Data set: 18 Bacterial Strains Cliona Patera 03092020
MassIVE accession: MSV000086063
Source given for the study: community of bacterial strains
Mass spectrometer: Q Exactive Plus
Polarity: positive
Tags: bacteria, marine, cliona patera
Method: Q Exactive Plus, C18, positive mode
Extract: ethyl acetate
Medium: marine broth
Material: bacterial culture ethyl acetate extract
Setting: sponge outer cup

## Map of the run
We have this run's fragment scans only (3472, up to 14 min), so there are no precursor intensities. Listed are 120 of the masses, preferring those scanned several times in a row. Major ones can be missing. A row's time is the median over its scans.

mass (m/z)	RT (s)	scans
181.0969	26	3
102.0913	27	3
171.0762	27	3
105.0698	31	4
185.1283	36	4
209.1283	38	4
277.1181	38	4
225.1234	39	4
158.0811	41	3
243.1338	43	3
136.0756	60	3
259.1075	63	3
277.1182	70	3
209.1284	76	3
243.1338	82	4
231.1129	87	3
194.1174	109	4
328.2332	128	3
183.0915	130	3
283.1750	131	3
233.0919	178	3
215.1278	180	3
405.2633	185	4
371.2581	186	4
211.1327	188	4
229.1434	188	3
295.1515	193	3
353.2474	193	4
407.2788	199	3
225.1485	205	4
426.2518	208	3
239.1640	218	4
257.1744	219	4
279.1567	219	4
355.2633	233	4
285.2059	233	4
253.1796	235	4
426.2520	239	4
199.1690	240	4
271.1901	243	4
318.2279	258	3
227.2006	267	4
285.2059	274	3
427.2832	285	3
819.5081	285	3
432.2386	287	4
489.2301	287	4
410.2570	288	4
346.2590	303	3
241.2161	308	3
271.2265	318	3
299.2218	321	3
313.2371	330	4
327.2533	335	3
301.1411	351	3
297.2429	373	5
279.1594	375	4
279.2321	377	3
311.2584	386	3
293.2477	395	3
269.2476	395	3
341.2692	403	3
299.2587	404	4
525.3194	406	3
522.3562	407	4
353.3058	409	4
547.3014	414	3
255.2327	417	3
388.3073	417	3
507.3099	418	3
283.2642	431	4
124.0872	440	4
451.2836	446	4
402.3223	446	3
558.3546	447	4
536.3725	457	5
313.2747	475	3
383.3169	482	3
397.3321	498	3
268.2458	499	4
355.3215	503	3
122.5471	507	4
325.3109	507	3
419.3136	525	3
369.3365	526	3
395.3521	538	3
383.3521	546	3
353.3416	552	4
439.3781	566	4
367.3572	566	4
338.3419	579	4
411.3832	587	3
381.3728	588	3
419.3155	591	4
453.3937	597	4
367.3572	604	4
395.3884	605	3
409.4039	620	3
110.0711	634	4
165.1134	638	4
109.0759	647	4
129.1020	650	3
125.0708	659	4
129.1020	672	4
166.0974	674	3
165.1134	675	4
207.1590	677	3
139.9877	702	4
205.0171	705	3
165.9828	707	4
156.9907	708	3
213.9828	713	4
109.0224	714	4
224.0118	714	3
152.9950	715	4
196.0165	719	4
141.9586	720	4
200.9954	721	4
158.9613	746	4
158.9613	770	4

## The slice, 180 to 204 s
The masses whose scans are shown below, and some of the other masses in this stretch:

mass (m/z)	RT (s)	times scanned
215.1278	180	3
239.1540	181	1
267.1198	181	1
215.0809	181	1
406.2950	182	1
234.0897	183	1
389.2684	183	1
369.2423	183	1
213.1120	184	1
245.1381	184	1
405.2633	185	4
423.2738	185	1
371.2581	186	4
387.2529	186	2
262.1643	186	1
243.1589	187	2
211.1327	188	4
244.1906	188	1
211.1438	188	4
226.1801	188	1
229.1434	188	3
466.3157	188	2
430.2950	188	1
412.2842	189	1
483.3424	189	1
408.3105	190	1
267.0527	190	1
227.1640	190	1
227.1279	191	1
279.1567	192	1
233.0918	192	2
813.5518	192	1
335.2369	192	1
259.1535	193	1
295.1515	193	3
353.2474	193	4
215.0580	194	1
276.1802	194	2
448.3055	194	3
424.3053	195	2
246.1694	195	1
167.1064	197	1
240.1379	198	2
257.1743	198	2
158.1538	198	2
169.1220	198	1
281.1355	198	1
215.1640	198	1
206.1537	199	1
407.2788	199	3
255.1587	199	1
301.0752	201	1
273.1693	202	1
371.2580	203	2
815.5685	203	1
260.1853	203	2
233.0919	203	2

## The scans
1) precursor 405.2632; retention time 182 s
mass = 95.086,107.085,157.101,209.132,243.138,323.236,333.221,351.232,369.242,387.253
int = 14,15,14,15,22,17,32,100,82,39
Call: Composition C24H37O5+; not identified further. Confidence 1.00.

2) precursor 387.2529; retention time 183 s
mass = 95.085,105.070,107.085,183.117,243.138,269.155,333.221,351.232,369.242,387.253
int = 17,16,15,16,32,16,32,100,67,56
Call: Composition C24H35O4+; not identified further. Confidence 1.00.

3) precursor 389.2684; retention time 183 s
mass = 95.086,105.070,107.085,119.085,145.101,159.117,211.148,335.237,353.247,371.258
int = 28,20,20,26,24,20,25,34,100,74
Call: Composition C24H37O4+; not identified further. Confidence 1.00.

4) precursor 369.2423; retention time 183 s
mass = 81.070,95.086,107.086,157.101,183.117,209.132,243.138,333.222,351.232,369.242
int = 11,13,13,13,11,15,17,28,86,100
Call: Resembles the [M+H-2H2O]+ spectrum of 3-alpha-7-beta-12-keto (CC(CCC(=O)O)C1CCC2C3C(O)CC4CC(O)CCC4(C)C3CC(=O)C12C, m/z 371.2581); the precursor differs by -H2. Ion formula C24H33O3+. The link is tentative.

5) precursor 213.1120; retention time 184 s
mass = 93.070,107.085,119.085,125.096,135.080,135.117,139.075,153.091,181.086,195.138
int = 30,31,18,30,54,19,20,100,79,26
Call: Composition C11H17O4+; not identified further. May be an in-source fragment. Confidence 1.00.

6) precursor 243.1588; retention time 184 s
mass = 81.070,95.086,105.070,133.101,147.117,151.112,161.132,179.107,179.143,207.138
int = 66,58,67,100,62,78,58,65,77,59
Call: Ion C13H23O4+, likely [M+H]+ of C13H22O4; structure open. Confidence 0.90.
Candidates for C13H22O4 [M+H]+, with the chance of each: dimethyl undec-3-enedioate, COC(=O)CC=CCCCCCCC(=O)OC 0.37; dimethyl 5-methylidenedecanedioate, C=C(CCCCC(=O)OC)CCCC(=O)OC 0.03; something else 0.60

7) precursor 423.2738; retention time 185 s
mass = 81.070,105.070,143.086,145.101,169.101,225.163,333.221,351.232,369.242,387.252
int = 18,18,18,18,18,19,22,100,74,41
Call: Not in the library, but it fragments like 3-alpha-7-beta-12-keto (CC(CCC(=O)O)C1CCC2C3C(O)CC4CC(O)CCC4(C)C3CC(=O)C12C) offset by +15.9949 = +O. That gives C24H38O6 ([M+H]+). The formula is firmer than the structure.

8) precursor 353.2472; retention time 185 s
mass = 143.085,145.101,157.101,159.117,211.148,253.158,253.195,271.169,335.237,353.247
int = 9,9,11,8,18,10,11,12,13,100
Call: Composition C24H33O2+; not identified further. Confidence 1.00.

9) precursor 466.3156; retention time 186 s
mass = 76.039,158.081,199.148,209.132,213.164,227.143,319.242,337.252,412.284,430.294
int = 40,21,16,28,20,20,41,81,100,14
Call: [M+H]+, C26H43NO6, CC(CCC(O)=NCC(=O)O)C1CCC2C3C(O)CC4CC(O)CCC4(C)C3CC(O)C12C, glycocholic acid [level 2]

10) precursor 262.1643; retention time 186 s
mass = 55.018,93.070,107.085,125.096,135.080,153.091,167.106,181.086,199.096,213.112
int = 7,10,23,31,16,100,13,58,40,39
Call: Ion C12H24NO5+, likely [M+NH4]+ of C12H20O5; structure open. Confidence 0.99.
Candidates for C12H20O5 [M+NH4]+, with the chance of each: dimethyl 4-oxodecanedioate, COC(=O)CCCCCC(=O)CCC(=O)OC 0.42; dimethyl 5-oxodecanedioate, COC(=O)CCCCC(=O)CCCC(=O)OC 0.04; something else 0.54

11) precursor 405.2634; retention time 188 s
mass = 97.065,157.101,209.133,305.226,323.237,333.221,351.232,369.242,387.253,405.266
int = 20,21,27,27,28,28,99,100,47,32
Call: Appears at about the same time as scan 7, and the two masses fit one molecule, C24H38O6, as [M+H]+ there and [M+H-H2O]+ here. That would make the ion C24H37O5+.

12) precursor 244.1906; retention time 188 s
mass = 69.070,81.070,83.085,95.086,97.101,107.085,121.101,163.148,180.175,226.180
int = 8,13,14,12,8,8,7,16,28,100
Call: Ion C13H26NO3+, likely [M+H]+ of C13H25NO3; structure open. Confidence 0.98. Class: Fatty Acyls.
Candidates for C13H25NO3 [M+H]+, with the chance of each: 13-amino-13-oxotridecanoic acid, NC(=O)CCCCCCCCCCCC(=O)O (in silico) 0.21; something else 0.79

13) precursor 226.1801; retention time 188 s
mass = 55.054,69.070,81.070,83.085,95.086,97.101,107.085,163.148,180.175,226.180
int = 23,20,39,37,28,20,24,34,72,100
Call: Appears at about the same time as scan 12, and the two masses fit one molecule, C13H25NO3, as [M+H]+ there and [M+H-H2O]+ here. So this ion is probably C13H24NO2+.

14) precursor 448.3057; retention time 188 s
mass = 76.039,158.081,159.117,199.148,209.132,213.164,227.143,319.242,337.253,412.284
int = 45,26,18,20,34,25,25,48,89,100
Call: Putatively glycocholic acid (C26H43NO6, [M+H-H2O]+): CC(CCC(O)=NCC(=O)O)C1CCC2C3C(O)CC4CC(O)CCC4(C)C3CC(O)C12C

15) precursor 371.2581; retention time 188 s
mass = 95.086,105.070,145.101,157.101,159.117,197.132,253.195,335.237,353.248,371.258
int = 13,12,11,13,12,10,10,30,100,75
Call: Composition C24H35O3+; not identified further. Confidence 1.00. Class: Steroids and steroid derivatives.

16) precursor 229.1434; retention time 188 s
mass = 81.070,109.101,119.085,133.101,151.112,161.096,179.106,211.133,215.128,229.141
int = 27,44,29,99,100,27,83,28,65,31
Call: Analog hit: 10-Methoxy-10-oxodecanoic acid | COC(=O)CCCCCCCCC(=O)O | [M+H]+ | delta +12.0000 | +C. So [M+H]+ of C12H20O4. The formula is firmer than the structure.

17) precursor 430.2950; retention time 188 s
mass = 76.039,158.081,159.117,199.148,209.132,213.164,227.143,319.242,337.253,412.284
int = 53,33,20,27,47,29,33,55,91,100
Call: Elutes with scan 9, and the two masses fit one molecule, C26H43NO6, as [M+H]+ there and [M+H-2H2O]+ here. That would make the ion C26H40NO4+.

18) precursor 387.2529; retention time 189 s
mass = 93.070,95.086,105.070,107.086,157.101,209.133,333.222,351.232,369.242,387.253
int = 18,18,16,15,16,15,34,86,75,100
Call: Elutes with scan 7, and together they fit one molecule, C24H38O6, as [M+H]+ there and [M+H-2H2O]+ here. The ion is then C24H35O4+.

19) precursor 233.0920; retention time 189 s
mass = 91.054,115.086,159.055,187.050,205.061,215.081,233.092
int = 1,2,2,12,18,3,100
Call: Best structure, with high confidence: nalidixic acid, CCn1cc(C(=O)O)c(=O)c2ccc(C)nc21 (C12H12N2O3, [M+H]+). Confidence 0.93. Class: Diazanaphthalenes.
Candidates for C12H12N2O3 [M+H]+, with the chance of each: nalidixic acid, CCn1cc(C(=O)O)c(=O)c2ccc(C)nc21 0.93; something else 0.07

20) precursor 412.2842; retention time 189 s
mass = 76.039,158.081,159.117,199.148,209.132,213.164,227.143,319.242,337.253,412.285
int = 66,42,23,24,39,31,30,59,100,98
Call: Composition C26H38NO3+; not identified further. Confidence 0.99. Class: Steroids and steroid derivatives. May be an in-source fragment.

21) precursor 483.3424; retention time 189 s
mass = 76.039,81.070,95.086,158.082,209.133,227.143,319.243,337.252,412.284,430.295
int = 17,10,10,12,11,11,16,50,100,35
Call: Comes out with scan 9, and together they fit one molecule, C26H43NO6, as [M+H]+ there and [M+NH4]+ here. Formula C26H43NO6, ion [M+NH4]+. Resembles glycocholic acid (CC(CCC(O)=NCC(=O)O)C1CCC2C3C(O)CC4CC(O)CCC4(C)C3CC(O)C12C) but not peak for peak; possibly an isomer.

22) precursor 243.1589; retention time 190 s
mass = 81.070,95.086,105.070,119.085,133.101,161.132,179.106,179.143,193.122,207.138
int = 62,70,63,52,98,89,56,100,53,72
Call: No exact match. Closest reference: Acaranoic acid, CCCCCCCCCCC1CC(C(=O)O)C(C)C(=O)O1 ([M+H]+ 299.2217), shifted by -56.0626 (-C4H8). Formula C13H22O4, [M+H]+. The link is tentative.

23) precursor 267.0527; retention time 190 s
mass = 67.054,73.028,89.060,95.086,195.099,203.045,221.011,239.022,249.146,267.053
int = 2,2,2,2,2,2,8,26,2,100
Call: Losses from the precursor: C2H4 to 239.022, C2H6O to 221.011. Small ions: 95.086 C7H11+, 89.060 C4H9O2+, 73.028 C3H5O2+, 67.054 C5H7+. Tentative formulas, best first: C12H12ClN2O3+ 0.11; C11H12N2O4P+ 0.11; C9H15O7S+ 0.10. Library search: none.

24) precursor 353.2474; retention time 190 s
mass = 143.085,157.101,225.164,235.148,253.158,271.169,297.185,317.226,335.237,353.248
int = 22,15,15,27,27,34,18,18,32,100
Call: Composition C24H33O2+; not identified further. Confidence 0.99. Class: Steroids and steroid derivatives.

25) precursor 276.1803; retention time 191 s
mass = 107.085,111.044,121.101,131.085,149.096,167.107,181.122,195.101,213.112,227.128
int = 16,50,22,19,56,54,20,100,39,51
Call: Ion C13H26NO5+, likely [M+NH4]+ of C13H22O5; structure open. Confidence 0.97.
Candidates for C13H22O5 [M+NH4]+, with the chance of each: dimethyl 4-oxoundecanedioate, COC(=O)CCCCCCC(=O)CCC(=O)OC 0.43; dimethyl 6-oxoundecanedioate, COC(=O)CCCCC(=O)CCCCC(=O)OC 0.09; dimethyl 5-oxoundecanedioate, COC(=O)CCCCCC(=O)CCCC(=O)OC 0.06; dimethyl 2-(4-oxobutyl)heptanedioate, COC(=O)CCCCC(CCCC=O)C(=O)OC 0.06; something else 0.36

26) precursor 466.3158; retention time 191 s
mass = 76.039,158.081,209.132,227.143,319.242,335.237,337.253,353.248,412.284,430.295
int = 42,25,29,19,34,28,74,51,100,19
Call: Tentative: glycocholic acid (C26H43NO6, [M+H]+), CC(CCC(O)=NCC(=O)O)C1CCC2C3C(O)CC4CC(O)CCC4(C)C3CC(O)C12C, or a close isomer.

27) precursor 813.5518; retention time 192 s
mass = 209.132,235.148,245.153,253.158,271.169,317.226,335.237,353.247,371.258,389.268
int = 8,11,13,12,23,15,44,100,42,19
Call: Composition C48H77O10+; not identified further. Confidence 1.00.

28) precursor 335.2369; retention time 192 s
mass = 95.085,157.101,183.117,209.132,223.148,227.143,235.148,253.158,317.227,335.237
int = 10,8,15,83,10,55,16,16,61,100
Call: Tentative composition C24H31O+. Confidence 0.85.

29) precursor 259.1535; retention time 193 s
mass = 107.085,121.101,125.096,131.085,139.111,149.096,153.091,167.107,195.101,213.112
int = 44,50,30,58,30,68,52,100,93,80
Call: Comes out with scan 25, and the two masses fit one molecule, C13H22O5, as [M+NH4]+ there and [M+H]+ here. The ion is then C13H23O5+.
Candidates for C13H22O5 [M+H]+, with the chance of each: dimethyl 4-oxoundecanedioate, COC(=O)CCCCCCC(=O)CCC(=O)OC 0.14; something else 0.86

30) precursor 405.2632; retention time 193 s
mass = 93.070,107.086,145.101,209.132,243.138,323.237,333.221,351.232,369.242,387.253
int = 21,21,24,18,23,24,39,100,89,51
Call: Appears at about the same time as scan 7, and together they fit one molecule, C24H38O6, as [M+H]+ there and [M+H-H2O]+ here. The ion is then C24H37O5+.
Candidates for C24H36O5 [M+H]+, with the chance of each: 12alpha-hydroxy-3,7-diketocholanic acid, CC(CCC(=O)O)C1CCC2C3C(=O)CC4CC(=O)CCC4(C)C3CC(O)C12C 0.15; 3alpha,12alpha-Dihydroxy-6-oxo-5beta-chol-7-en-24-oic Acid, CC(CCC(=O)O)C1CCC2C3=CC(=O)C4CC(O)CCC4(C)C3CC(O)C21C 0.09; 6,7-diketolithocholic acid, CC(CCC(=O)O)C1CCC2C3C(=O)C(=O)C4CC(O)CCC4(C)C3CCC12C 0.04; 3alpha-Hydroxy-1,7-dioxo-5beta-cholan-24-oic Acid, CC(CCC(=O)O)C1CCC2C3C(=O)CC4CC(O)CC(=O)C4(C)C3CCC12C 0.04; 2beta,3beta-Dihydroxy-6-oxo-5alpha-chol-7-en-24-oic acid, CC(CCC(=O)O)C1CCC2C3=CC(=O)C4CC(O)C(O)CC4(C)C3CCC21C 0.03; something else 0.65

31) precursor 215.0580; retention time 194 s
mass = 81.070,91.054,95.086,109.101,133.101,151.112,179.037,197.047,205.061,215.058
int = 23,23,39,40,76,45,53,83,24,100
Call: Ion C9H12ClN2O2+, likely [M+H]+ of C9H11ClN2O2; structure open. Confidence 0.92.

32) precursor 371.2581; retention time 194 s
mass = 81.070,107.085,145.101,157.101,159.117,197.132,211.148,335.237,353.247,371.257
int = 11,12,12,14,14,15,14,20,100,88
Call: Composition C24H35O3+; not identified further. Confidence 1.00. Class: Steroids and steroid derivatives.

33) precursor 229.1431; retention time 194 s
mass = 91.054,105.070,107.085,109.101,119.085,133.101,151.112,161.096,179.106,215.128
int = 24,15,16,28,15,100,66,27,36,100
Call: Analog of 10-Methoxy-10-oxodecanoic acid (COC(=O)CCCCCCCCC(=O)O); mass difference +12.0000, +C. So [M+H]+ of C12H20O4. Treat the relationship as a lead only.

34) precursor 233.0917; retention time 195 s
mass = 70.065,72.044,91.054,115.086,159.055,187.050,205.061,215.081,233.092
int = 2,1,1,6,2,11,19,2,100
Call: [M+H]+ of C12H12N2O3: nalidixic acid, CCn1cc(C(=O)O)c(=O)c2ccc(C)nc21, or an isomer much like it. Confidence 0.96. Class: Diazanaphthalenes.
Candidates for C12H12N2O3 [M+H]+, with the chance of each: nalidixic acid, CCn1cc(C(=O)O)c(=O)c2ccc(C)nc21 0.43; 1-ethyl-7-methyl-4-oxo-1,8-naphthyridine-2-carboxylic acid, CCn1c(C(=O)O)cc(=O)c2ccc(C)nc21 0.06; something else 0.51

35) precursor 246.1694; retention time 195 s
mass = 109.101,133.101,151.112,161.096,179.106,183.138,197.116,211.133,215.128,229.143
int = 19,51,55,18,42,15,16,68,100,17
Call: Composition C12H24NO4+; not identified further. Confidence 1.00.

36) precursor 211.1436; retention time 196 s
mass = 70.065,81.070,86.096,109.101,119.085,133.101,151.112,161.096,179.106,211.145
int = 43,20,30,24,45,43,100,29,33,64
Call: Ion C11H19N2O2+, likely [M+H]+ of C11H18N2O2; structure open. Confidence 0.96.
Candidates for C11H18N2O2 [M+H]+, with the chance of each: Cyclo(proline-leucine), CC(C)CC1NC(=O)C2CCCN2C1=O 0.11; something else 0.89

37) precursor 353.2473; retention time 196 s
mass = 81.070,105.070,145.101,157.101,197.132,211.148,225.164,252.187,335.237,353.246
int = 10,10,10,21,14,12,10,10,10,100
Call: Composition C24H33O2+; not identified further. Confidence 1.00.

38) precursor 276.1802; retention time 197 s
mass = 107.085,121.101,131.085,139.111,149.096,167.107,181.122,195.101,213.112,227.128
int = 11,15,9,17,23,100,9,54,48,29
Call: Ion C13H26NO5+, likely [M+NH4]+ of C13H22O5; structure open. Confidence 0.99.
Candidates for C13H22O5 [M+NH4]+, with the chance of each: dimethyl 4-oxoundecanedioate, COC(=O)CCCCCCC(=O)CCC(=O)OC 0.43; dimethyl 6-oxoundecanedioate, COC(=O)CCCCC(=O)CCCCC(=O)OC 0.09; dimethyl 5-oxoundecanedioate, COC(=O)CCCCCC(=O)CCCC(=O)OC 0.06; dimethyl 2-(4-oxobutyl)heptanedioate, COC(=O)CCCCC(CCCC=O)C(=O)OC 0.06; something else 0.36

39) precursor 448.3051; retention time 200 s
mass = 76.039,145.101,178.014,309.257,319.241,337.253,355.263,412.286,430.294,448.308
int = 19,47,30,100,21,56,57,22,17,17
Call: Composition C26H42NO5+; not identified further. Confidence 1.00. Class: Steroids and steroid derivatives.

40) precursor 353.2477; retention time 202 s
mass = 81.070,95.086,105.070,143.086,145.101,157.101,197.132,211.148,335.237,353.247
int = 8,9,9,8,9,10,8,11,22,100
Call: Composition C24H33O2+; not identified further. May be an in-source fragment. Confidence 1.00.

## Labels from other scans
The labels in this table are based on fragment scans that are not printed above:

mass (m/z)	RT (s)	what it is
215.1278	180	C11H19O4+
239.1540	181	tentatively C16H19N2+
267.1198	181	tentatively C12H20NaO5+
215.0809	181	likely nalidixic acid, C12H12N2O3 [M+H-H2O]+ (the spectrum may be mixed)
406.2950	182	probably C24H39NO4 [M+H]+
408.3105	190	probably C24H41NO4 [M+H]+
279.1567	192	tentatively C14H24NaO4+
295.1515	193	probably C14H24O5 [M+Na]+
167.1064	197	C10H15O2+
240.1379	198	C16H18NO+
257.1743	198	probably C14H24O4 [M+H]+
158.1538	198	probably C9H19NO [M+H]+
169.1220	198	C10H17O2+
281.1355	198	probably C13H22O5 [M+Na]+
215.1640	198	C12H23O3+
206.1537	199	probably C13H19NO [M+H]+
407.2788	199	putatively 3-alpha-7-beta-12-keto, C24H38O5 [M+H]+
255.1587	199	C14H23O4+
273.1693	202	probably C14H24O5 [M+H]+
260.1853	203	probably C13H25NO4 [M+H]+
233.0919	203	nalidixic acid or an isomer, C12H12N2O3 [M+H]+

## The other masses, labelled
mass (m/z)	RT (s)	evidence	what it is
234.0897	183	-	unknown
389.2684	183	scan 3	C24H37O4+
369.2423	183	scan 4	C24H33O3+
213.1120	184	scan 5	C11H17O4+
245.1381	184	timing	probably [M+H]+ of the molecule that gives 262.1643 (C12H20O5)
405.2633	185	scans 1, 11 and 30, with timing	probably [M+H-H2O]+ of the molecule that gives 423.2738 (C24H38O6)
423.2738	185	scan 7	probably C24H38O6 [M+H]+
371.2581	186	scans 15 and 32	C24H35O3+
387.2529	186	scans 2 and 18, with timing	probably [M+H-2H2O]+ of the molecule that gives 423.2738 (C24H38O6)
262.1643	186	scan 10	probably C12H20O5 [M+NH4]+
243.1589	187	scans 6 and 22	probably C13H22O4 [M+H]+
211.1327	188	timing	probably [M+H-H2O]+ of the molecule that gives 229.1434 (C12H20O4)
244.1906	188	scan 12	probably C13H25NO3 [M+H]+
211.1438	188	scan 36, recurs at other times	probably C11H18N2O2 [M+H]+ (perhaps background, or a peak's tail)
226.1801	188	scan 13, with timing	probably [M+H-H2O]+ of the molecule that gives 244.1906 (C13H25NO3)
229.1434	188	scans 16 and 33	probably C12H20O4 [M+H]+
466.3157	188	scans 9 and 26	putatively glycocholic acid, C26H43NO6 [M+H]+
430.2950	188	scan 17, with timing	probably [M+H-2H2O]+ of the molecule that gives 466.3157 (putatively glycocholic acid)
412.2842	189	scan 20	C26H38NO3+
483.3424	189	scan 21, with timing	probably [M+NH4]+ of the molecule that gives 466.3157 (putatively glycocholic acid)
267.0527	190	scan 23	unknown
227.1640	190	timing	probably [M+H-NH3]+ of the molecule that gives 244.1906 (C13H25NO3)
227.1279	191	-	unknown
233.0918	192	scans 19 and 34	nalidixic acid, C12H12N2O3 [M+H]+
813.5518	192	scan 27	C48H77O10+
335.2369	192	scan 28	tentatively C24H31O+
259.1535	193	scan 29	probably C13H22O5 [M+H]+
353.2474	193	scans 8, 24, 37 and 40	C24H33O2+
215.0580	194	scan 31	probably C9H11ClN2O2 [M+H]+
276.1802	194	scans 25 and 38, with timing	probably [M+NH4]+ of the molecule that gives 259.1535 (C13H22O5)
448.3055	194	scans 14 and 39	putatively glycocholic acid, C26H43NO6 [M+H-H2O]+
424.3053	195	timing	probably [M+NH4]+ of the molecule that gives 407.2788 (putatively 3-alpha-7-beta-12-keto)
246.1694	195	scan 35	C12H24NO4+
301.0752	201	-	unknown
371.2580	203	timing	probably [M+H-2H2O]+ of the molecule that gives 407.2788 (putatively 3-alpha-7-beta-12-keto)
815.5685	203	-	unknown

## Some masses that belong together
- At 185 s, 3 masses probably come from one molecule, C24H38O6: 423.2738 [M+H]+, 405.2633 [M+H-H2O]+ and 387.2529 [M+H-2H2O]+.
- At 186 s, 2 masses probably come from one molecule, C12H20O5: 262.1643 [M+NH4]+ and 245.1381 [M+H]+.
- At 188 s, 3 masses probably come from one molecule, C13H25NO3: 244.1906 [M+H]+, 226.1801 [M+H-H2O]+ and 227.1640 [M+H-NH3]+.
- At 188 s, 2 masses probably come from one molecule, C12H20O4: 229.1434 [M+H]+ and 211.1327 [M+H-H2O]+.
- At 188 s, 3 masses probably come from one molecule, putatively glycocholic acid (C26H43NO6): 466.3157 [M+H]+, 483.3424 [M+NH4]+ and 430.2950 [M+H-2H2O]+.
- At 193 s, 2 masses probably come from one molecule, C13H22O5: 259.1535 [M+H]+ and 276.1802 [M+NH4]+.
- At 199 s, 3 masses probably come from one molecule, putatively 3-alpha-7-beta-12-keto (C24H38O5): 407.2788 [M+H]+, 424.3053 [M+NH4]+ and 371.2580 [M+H-2H2O]+.